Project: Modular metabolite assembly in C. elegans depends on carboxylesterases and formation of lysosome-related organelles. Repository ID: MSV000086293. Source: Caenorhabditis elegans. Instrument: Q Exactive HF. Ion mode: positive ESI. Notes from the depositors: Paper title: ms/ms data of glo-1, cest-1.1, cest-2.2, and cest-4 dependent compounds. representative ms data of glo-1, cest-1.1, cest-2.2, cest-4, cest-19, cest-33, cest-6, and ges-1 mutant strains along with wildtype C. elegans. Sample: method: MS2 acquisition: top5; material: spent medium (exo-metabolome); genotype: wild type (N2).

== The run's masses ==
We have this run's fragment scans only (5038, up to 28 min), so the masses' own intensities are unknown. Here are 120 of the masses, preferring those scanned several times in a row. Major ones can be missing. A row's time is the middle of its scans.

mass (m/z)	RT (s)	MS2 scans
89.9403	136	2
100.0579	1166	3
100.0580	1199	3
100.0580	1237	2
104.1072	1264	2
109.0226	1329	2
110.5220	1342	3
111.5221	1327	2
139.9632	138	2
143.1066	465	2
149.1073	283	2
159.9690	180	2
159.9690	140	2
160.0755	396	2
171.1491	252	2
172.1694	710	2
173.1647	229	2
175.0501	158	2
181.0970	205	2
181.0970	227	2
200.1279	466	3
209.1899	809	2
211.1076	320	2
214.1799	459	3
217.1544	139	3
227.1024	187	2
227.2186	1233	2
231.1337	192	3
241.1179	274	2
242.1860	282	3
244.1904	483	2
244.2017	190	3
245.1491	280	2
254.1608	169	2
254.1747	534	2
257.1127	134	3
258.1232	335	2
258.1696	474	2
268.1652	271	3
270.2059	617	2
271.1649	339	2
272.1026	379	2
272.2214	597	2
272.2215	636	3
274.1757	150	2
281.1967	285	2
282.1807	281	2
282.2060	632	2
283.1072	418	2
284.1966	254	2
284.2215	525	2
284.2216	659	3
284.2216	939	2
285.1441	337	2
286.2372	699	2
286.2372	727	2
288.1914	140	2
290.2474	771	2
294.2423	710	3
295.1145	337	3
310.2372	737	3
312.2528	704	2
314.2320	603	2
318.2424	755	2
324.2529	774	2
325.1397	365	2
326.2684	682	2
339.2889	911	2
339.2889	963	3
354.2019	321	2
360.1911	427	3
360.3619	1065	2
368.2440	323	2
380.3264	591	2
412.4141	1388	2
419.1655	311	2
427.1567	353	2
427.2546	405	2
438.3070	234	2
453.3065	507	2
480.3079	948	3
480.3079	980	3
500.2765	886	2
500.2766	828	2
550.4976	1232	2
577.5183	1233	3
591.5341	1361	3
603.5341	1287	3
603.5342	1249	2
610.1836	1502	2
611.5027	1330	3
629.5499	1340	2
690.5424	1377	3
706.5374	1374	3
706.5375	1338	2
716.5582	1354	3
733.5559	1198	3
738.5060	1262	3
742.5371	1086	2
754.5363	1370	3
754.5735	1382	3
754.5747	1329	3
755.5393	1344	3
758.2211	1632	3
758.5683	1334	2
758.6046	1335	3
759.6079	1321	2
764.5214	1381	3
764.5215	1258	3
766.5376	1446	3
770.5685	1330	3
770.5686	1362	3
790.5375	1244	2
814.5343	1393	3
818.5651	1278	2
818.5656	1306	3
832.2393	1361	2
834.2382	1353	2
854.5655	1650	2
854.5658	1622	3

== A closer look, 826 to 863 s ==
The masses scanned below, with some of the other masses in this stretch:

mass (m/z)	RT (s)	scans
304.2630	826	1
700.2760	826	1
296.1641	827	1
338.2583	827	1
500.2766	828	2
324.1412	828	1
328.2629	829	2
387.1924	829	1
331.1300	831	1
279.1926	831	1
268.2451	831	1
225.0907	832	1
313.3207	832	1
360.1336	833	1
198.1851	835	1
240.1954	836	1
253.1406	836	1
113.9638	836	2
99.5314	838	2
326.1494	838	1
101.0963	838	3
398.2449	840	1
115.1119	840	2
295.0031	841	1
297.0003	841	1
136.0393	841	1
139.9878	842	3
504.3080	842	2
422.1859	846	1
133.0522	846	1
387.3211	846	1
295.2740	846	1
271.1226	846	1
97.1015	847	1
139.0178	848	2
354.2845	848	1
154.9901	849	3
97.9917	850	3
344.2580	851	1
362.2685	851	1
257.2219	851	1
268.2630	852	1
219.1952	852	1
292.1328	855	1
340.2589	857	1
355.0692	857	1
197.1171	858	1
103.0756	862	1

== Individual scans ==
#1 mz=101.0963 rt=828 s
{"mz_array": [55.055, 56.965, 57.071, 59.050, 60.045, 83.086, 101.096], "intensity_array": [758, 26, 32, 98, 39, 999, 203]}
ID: Ion C6H13O+, likely [M+H]+ of C6H12O; structure open.
Peaks: 55.055: C4H7+; 59.050: C3H7O+; 83.086: C6H11+; 101.096: precursor
Chance of each structure for C6H12O [M+H]+: Ethyl isopropyl ketone, CCC(=O)C(C)C: 0.12; Methyl isobutyl ketone, CC(=O)CC(C)C: 0.03; not listed: 0.85

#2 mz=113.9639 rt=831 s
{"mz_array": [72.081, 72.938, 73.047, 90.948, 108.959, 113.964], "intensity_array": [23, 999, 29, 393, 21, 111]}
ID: Likely iron adduct ion: FeC2H4NO+.

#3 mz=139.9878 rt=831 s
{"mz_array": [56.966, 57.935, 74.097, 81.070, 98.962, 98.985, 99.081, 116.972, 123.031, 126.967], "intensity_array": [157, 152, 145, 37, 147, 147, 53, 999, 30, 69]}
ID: Reads as inorganic or metal-containing ion.

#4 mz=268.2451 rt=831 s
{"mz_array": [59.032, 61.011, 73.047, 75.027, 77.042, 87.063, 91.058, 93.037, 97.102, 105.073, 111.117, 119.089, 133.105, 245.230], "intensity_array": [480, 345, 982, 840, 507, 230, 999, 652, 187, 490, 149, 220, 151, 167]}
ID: No confident formula. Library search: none.

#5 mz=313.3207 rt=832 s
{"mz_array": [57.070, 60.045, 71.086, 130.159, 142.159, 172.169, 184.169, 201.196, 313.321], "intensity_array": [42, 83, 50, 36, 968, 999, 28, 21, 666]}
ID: Ion C19H41N2O+, likely [M+H]+ of C19H40N2O; structure open.
Peaks: 57.070: C4H9+; 60.045: C2H6NO+; 71.086: C5H11+; 142.159: C9H20N+; 172.169: C10H22NO+; 313.321: precursor
Chance of each structure for C19H40N2O [M+H]+: CCCCCCCCNCCC(=O)NCCCCCCCC (in silico): 0.10; not listed: 0.90

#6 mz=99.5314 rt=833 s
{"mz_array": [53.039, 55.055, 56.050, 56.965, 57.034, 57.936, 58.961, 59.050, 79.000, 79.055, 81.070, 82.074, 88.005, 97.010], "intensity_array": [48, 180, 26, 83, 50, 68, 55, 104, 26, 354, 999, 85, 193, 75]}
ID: No confident formula. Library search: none.

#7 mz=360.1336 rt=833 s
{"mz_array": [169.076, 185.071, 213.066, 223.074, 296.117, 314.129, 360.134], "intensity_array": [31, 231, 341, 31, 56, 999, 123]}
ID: The ion is C21H18N3O3+.

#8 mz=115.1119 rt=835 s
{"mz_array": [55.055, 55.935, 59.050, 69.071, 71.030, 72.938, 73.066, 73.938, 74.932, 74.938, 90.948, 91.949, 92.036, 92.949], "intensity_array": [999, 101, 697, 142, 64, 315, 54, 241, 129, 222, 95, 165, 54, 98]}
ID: Ion C7H15O+, likely [M+H]+ of C7H14O; structure open.
Peaks: 55.055: C4H7+; 59.050: C3H7O+; 69.071: C5H9+; 73.066: C4H9O+
Chance of each structure for C7H14O [M+H]+: 5-Methyl-2-hexanone, CC(=O)CCC(C)C: 0.20; Heptanal, CCCCCCC=O: 0.09; 4-methyl-2-hexanone, CCC(C)CC(C)=O: 0.06; 3-Heptanone, CCCCC(=O)CC: 0.05; 5-Methylhexan-3-one, CCC(=O)CC(C)C: 0.03; not listed: 0.57

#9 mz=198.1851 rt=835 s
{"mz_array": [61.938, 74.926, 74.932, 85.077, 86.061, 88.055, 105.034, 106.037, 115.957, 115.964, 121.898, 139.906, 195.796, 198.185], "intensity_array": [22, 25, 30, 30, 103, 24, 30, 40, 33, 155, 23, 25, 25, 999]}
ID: Best ion formula, uncertain: C12H24NO+.

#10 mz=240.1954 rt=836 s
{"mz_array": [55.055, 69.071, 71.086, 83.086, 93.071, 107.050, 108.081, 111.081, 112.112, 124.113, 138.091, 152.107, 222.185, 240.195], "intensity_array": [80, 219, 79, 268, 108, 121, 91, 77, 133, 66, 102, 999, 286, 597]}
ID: The ion is C14H26NO2+.
Peaks: 55.055: C4H7+; 69.071: C5H9+; 71.086: C5H11+; 83.086: C6H11+; 93.071: C7H9+; 107.050: C7H7O+; 108.081: C7H10N+; 111.081: C7H11O+; 112.112: C7H14N+; 124.113: C8H14N+; 138.091: C8H12NO+; 152.107: C9H14NO+; 240.195: precursor

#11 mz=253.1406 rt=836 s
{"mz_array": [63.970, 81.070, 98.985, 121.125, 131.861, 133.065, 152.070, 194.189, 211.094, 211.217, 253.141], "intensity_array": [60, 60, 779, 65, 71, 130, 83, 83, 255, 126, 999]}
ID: Best ion formula, uncertain: C12H22NaO4+.
Peaks: 81.070: C6H9+; 133.065: C9H9O+; 211.094: C9H16NaO4+; 253.141: precursor

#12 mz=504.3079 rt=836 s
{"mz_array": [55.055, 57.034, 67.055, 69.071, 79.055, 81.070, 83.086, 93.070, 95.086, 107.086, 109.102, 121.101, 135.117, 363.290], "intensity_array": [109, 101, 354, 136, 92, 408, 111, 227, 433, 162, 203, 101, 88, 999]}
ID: LPE 20:3, C25H46NO7P, [M+H]+; lysophosphatidylethanolamine by its class-specific fragments.
Peaks: 55.055: C4H7+; 57.034: C3H5O+; 67.055: C5H7+; 69.071: C5H9+; 79.055: C6H7+; 81.070: C6H9+; 83.086: C6H11+; 93.070: C7H9+; 95.086: C7H11+; 107.086: C8H11+; 109.102: C8H13+; 121.101: C9H13+; 135.117: C10H15+; 363.290: C23H39O3+

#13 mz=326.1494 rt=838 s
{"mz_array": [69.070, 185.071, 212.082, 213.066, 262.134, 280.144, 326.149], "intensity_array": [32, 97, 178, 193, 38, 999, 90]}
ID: Ion C18H20N3O3+, likely [M+H]+ of C18H19N3O3; structure open.
Peaks: 185.071: C11H9N2O+; 212.082: C12H10N3O+; 213.066: C12H9N2O2+; 280.144: C17H18N3O+; 326.149: precursor
Chance of each structure for C18H19N3O3 [M+H]+: CCC(C)C(NC(=O)c1cc2c(cn1)[nH]c1ccccc12)C(=O)O: 0.05; CC(C)CC(NC(=O)c1nccc2c1[nH]c1ccccc12)C(=O)O (in silico): 0.04; CC(C)CC(NC(=O)c1cc2c(cn1)[nH]c1ccccc12)C(=O)O: 0.03; not listed: 0.88

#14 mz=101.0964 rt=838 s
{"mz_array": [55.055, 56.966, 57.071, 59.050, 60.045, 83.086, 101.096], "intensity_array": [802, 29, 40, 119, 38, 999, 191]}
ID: Ion C6H13O+, likely [M+H]+ of C6H12O; structure open.
Peaks: 55.055: C4H7+; 57.071: C4H9+; 59.050: C3H7O+; 83.086: C6H11+; 101.096: precursor
Chance of each structure for C6H12O [M+H]+: Ethyl isopropyl ketone, CCC(=O)C(C)C: 0.12; Methyl isobutyl ketone, CC(=O)CC(C)C: 0.03; not listed: 0.85

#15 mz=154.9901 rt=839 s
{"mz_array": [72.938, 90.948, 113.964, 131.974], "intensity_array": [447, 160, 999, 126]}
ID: Reads as inorganic or metal-containing ion.

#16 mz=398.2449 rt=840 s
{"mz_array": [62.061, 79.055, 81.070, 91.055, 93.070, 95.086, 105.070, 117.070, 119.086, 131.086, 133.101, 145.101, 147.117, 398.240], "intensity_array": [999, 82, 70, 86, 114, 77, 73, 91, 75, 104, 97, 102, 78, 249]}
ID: Low-mass fragments fit 147.117 C11H15+, 145.101 C11H13+, 133.101 C10H13+, 131.086 C10H11+, 119.086 C9H11+, 117.070 C9H9+, 105.070 C8H9+, 95.086 C7H11+, 93.070 C7H9+, 91.055 C7H7+, 81.070 C6H9+, 79.055 C6H7+. No confident formula. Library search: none.

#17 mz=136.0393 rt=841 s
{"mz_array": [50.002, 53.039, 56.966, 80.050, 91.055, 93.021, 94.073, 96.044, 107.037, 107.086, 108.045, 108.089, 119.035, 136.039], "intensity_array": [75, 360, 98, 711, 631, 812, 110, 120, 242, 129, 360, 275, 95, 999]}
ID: Ion C7H6NO2+, likely [M+H]+ of C7H5NO2; structure open.
Peaks: 50.002: C3N+; 53.039: C4H5+; 80.050: C5H6N+; 93.021: C5H3NO+•; 107.037: C6H5NO+•; 108.045: C6H6NO+; 136.039: precursor

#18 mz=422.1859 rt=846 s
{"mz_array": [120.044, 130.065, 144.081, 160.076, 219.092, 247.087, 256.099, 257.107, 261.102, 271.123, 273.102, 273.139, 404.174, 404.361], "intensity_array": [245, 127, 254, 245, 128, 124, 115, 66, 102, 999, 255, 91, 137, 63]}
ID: Low-mass fragments fit 160.076 C10H10NO+, 144.081 C10H10N+, 130.065 C9H8N+. No confident formula. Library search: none.

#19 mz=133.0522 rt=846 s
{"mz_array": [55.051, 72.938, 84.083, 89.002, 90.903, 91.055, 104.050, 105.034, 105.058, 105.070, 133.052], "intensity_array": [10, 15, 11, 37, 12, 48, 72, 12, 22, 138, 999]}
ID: Mass differences fit CO to 105.058. Low-mass fragments fit 104.050 C7H6N+, 91.055 C7H7+. Commonly read as 91.055 (benzyl or tropylium), though other structures fit. No confident formula. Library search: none.

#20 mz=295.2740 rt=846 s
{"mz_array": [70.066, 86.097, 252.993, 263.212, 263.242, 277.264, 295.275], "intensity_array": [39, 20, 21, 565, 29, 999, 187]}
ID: Best ion formula, uncertain: C18H35N2O+.

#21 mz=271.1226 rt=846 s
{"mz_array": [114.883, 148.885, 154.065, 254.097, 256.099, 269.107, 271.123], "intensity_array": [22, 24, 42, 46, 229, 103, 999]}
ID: Ion C19H15N2+, likely [M+H]+ of C19H14N2; structure open.
Peaks: 154.065: C11H8N+; 254.097: C19H12N+; 256.099: C18H12N2+•; 271.123: precursor
Chance of each structure for C19H14N2 [M+H]+: 6,13-dihydro-5H-indolo[3,2-c]acridine, c1ccc2nc3c(cc2c1)CCc1c-3[nH]c2ccccc12: 0.10; C1=Cc2c([nH]c3ccccc23)Cc2c1[nH]c1ccccc21: 0.03; not listed: 0.87

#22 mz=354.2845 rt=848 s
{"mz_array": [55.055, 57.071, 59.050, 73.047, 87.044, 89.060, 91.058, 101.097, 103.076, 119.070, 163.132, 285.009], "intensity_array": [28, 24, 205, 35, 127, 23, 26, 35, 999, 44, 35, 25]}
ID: Ion C17H40NO6+, likely [M+NH4]+ of C17H36O6; structure open. Class: Organooxygen compounds.
Peaks: 59.050: C3H7O+; 87.044: C4H7O2+; 103.076: C5H11O2+; 119.070: C5H11O3+
Chance of each structure for C17H36O6 [M+NH4]+: CCCCOCCOCCOCOCCOCCOCCCC: 0.42; not listed: 0.58

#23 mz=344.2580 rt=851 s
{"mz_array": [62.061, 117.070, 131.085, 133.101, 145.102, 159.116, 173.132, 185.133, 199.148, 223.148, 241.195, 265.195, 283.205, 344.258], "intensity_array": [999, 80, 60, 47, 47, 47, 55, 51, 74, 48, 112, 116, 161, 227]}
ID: Fragments are those of a N-acylethanolamine. Mass fits NAE 20:6, C22H33NO2, as [M+H]+.
Peaks: 62.061: C2H8NO+; 117.070: C9H9+; 131.085: C10H11+; 133.101: C10H13+; 145.102: C11H13+; 159.116: C12H15+; 173.132: C13H17+; 185.133: C14H17+; 199.148: C15H19+; 241.195: C18H25+; 265.195: C20H25+; 344.258: precursor

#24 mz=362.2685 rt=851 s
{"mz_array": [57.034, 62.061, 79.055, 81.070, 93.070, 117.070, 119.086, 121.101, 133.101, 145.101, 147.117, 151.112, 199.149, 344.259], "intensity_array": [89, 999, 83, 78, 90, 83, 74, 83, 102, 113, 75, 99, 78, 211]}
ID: The ion is C22H36NO3+.
Peaks: 57.034: C3H5O+; 62.061: C2H8NO+; 79.055: C6H7+; 81.070: C6H9+; 93.070: C7H9+; 117.070: C9H9+; 119.086: C9H11+; 121.101: C9H13+; 133.101: C10H13+; 145.101: C11H13+; 147.117: C11H15+; 151.112: C10H15O+; 199.149: C15H19+; 344.259: C22H34NO2+

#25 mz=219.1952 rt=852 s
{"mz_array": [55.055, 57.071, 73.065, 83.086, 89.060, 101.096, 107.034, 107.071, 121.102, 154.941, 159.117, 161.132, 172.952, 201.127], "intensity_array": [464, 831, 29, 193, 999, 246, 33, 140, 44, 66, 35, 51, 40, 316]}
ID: [M+H]+ of C12H26O3; best candidate, uncertain: 1-[2-(2-butoxyethoxy)ethoxy]butane, CCCCOCCOCCOCCCC. Class: Organooxygen compounds.
Peaks: 55.055: C4H7+; 57.071: C4H9+; 83.086: C6H11+; 101.096: C6H13O+; 107.071: C4H11O3+; 121.102: C9H13+
Chance of each structure for C12H26O3 [M+H]+: 1-[2-(2-butoxyethoxy)ethoxy]butane, CCCCOCCOCCOCCCC: 0.70; not listed: 0.30

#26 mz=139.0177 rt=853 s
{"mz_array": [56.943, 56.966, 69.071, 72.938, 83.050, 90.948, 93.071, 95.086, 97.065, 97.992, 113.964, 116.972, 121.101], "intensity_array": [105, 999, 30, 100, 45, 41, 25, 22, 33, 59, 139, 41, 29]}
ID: Reads as inorganic or metal-containing ion.

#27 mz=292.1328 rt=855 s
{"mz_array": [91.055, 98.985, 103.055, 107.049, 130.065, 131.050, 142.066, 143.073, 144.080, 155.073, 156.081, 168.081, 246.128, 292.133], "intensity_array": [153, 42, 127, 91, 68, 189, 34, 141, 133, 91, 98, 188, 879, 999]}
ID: Level 3: related to the [M+H]+ ion of 3-phenyl-2-pyrrolylpropanoic acid, O=C(O)C(Cc1ccccc1)n1cccc1, with +C6H4 (+76.0313 Da). That gives C19H17NO2 ([M+H]+). Treat the relationship as a lead only.
Peaks: 91.055: C7H7+; 103.055: C8H7+; 107.049: C7H7O+; 131.050: C9H7O+; 144.080: C10H10N+; 155.073: C11H9N+•; 156.081: C11H10N+; 168.081: C12H10N+; 246.128: C18H16N+; 292.133: precursor

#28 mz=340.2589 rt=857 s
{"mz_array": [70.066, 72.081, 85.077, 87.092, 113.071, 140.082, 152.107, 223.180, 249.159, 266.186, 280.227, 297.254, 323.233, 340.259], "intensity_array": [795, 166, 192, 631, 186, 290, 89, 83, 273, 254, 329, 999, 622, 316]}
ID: Best ion formula, uncertain: C18H34N3O3+.
Peaks: 70.066: C4H8N+; 72.081: C4H10N+; 85.077: C4H9N2+; 87.092: C4H11N2+; 113.071: C5H9N2O+; 140.082: C6H10N3O+; 152.107: C9H14NO+; 280.227: C17H30NO2+; 297.254: C17H33N2O2+; 323.233: C18H31N2O3+; 340.259: precursor

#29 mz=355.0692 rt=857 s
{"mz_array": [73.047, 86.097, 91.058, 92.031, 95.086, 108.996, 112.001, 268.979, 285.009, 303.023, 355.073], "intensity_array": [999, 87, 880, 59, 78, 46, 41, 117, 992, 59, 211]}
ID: Reads as siloxane background ion.

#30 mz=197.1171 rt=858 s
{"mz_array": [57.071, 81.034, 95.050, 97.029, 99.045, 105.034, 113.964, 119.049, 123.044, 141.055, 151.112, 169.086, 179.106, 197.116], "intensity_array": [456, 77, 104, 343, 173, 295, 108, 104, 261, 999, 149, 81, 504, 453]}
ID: Ion C11H17O3+, likely [M+H]+ of C11H16O3; structure open.
Peaks: 57.071: C4H9+; 81.034: C5H5O+; 95.050: C6H7O+; 97.029: C5H5O2+; 99.045: C5H7O2+; 105.034: C7H5O+; 119.049: C8H7O+; 123.044: C7H7O2+; 141.055: C7H9O3+; 151.112: C10H15O+; 169.086: C9H13O3+; 179.106: C11H15O2+; 197.116: precursor

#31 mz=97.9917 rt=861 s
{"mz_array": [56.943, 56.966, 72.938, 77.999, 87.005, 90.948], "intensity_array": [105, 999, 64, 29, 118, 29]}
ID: Reads as inorganic or metal-containing ion.

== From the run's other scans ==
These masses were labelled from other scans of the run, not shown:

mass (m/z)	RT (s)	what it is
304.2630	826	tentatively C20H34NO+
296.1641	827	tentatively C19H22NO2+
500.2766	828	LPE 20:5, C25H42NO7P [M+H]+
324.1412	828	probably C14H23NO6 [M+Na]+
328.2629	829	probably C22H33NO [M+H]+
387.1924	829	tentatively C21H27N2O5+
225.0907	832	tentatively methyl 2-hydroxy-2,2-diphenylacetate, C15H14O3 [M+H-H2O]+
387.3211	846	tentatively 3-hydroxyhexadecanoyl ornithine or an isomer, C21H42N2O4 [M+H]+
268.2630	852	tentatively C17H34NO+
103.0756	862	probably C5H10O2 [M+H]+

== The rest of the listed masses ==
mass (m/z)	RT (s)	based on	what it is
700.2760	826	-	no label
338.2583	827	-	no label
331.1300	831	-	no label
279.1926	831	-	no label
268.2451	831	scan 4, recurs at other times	no label (perhaps background, or a peak's tail)
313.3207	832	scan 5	probably C19H40N2O [M+H]+
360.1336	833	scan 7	probably C21H18N3O3+
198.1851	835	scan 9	tentatively C12H24NO+
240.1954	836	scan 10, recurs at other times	C14H26NO2+ (perhaps background, or a peak's tail)
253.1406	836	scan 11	tentatively C12H22NaO4+
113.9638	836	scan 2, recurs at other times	probably an iron adduct ion (perhaps background, or a peak's tail)
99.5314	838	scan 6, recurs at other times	no label (perhaps background, or a peak's tail)
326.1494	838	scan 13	probably C18H19N3O3 [M+H]+
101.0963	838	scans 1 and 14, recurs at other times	probably C6H12O [M+H]+ (perhaps background, or a peak's tail)
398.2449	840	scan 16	no label
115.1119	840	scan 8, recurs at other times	probably C7H14O [M+H]+ (perhaps background, or a peak's tail)
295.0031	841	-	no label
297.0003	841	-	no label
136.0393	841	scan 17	probably C7H5NO2 [M+H]+
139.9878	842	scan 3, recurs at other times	probably an inorganic or metal-containing ion (perhaps background, or a peak's tail)
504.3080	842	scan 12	LPE 20:3, C25H46NO7P [M+H]+
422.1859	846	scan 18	no label
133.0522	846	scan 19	no label
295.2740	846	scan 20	tentatively C18H35N2O+
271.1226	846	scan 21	probably C19H14N2 [M+H]+
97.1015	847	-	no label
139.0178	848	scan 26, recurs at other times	probably an inorganic or metal-containing ion (perhaps background, or a peak's tail)
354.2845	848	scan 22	probably C17H36O6 [M+NH4]+
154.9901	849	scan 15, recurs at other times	probably an inorganic or metal-containing ion (perhaps background, or a peak's tail)
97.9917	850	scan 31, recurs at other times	probably an inorganic or metal-containing ion (perhaps background, or a peak's tail)
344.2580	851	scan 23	NAE 20:6, C22H33NO2 [M+H]+
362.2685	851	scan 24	C22H36NO3+
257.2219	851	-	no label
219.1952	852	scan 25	tentatively 1-[2-(2-butoxyethoxy)ethoxy]butane, C12H26O3 [M+H]+, usually a lab contaminant
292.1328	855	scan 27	probably C19H17NO2 [M+H]+
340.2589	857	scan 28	tentatively C18H34N3O3+
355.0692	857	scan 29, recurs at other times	probably a siloxane background ion (perhaps background, or a peak's tail)
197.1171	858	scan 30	probably C11H16O3 [M+H]+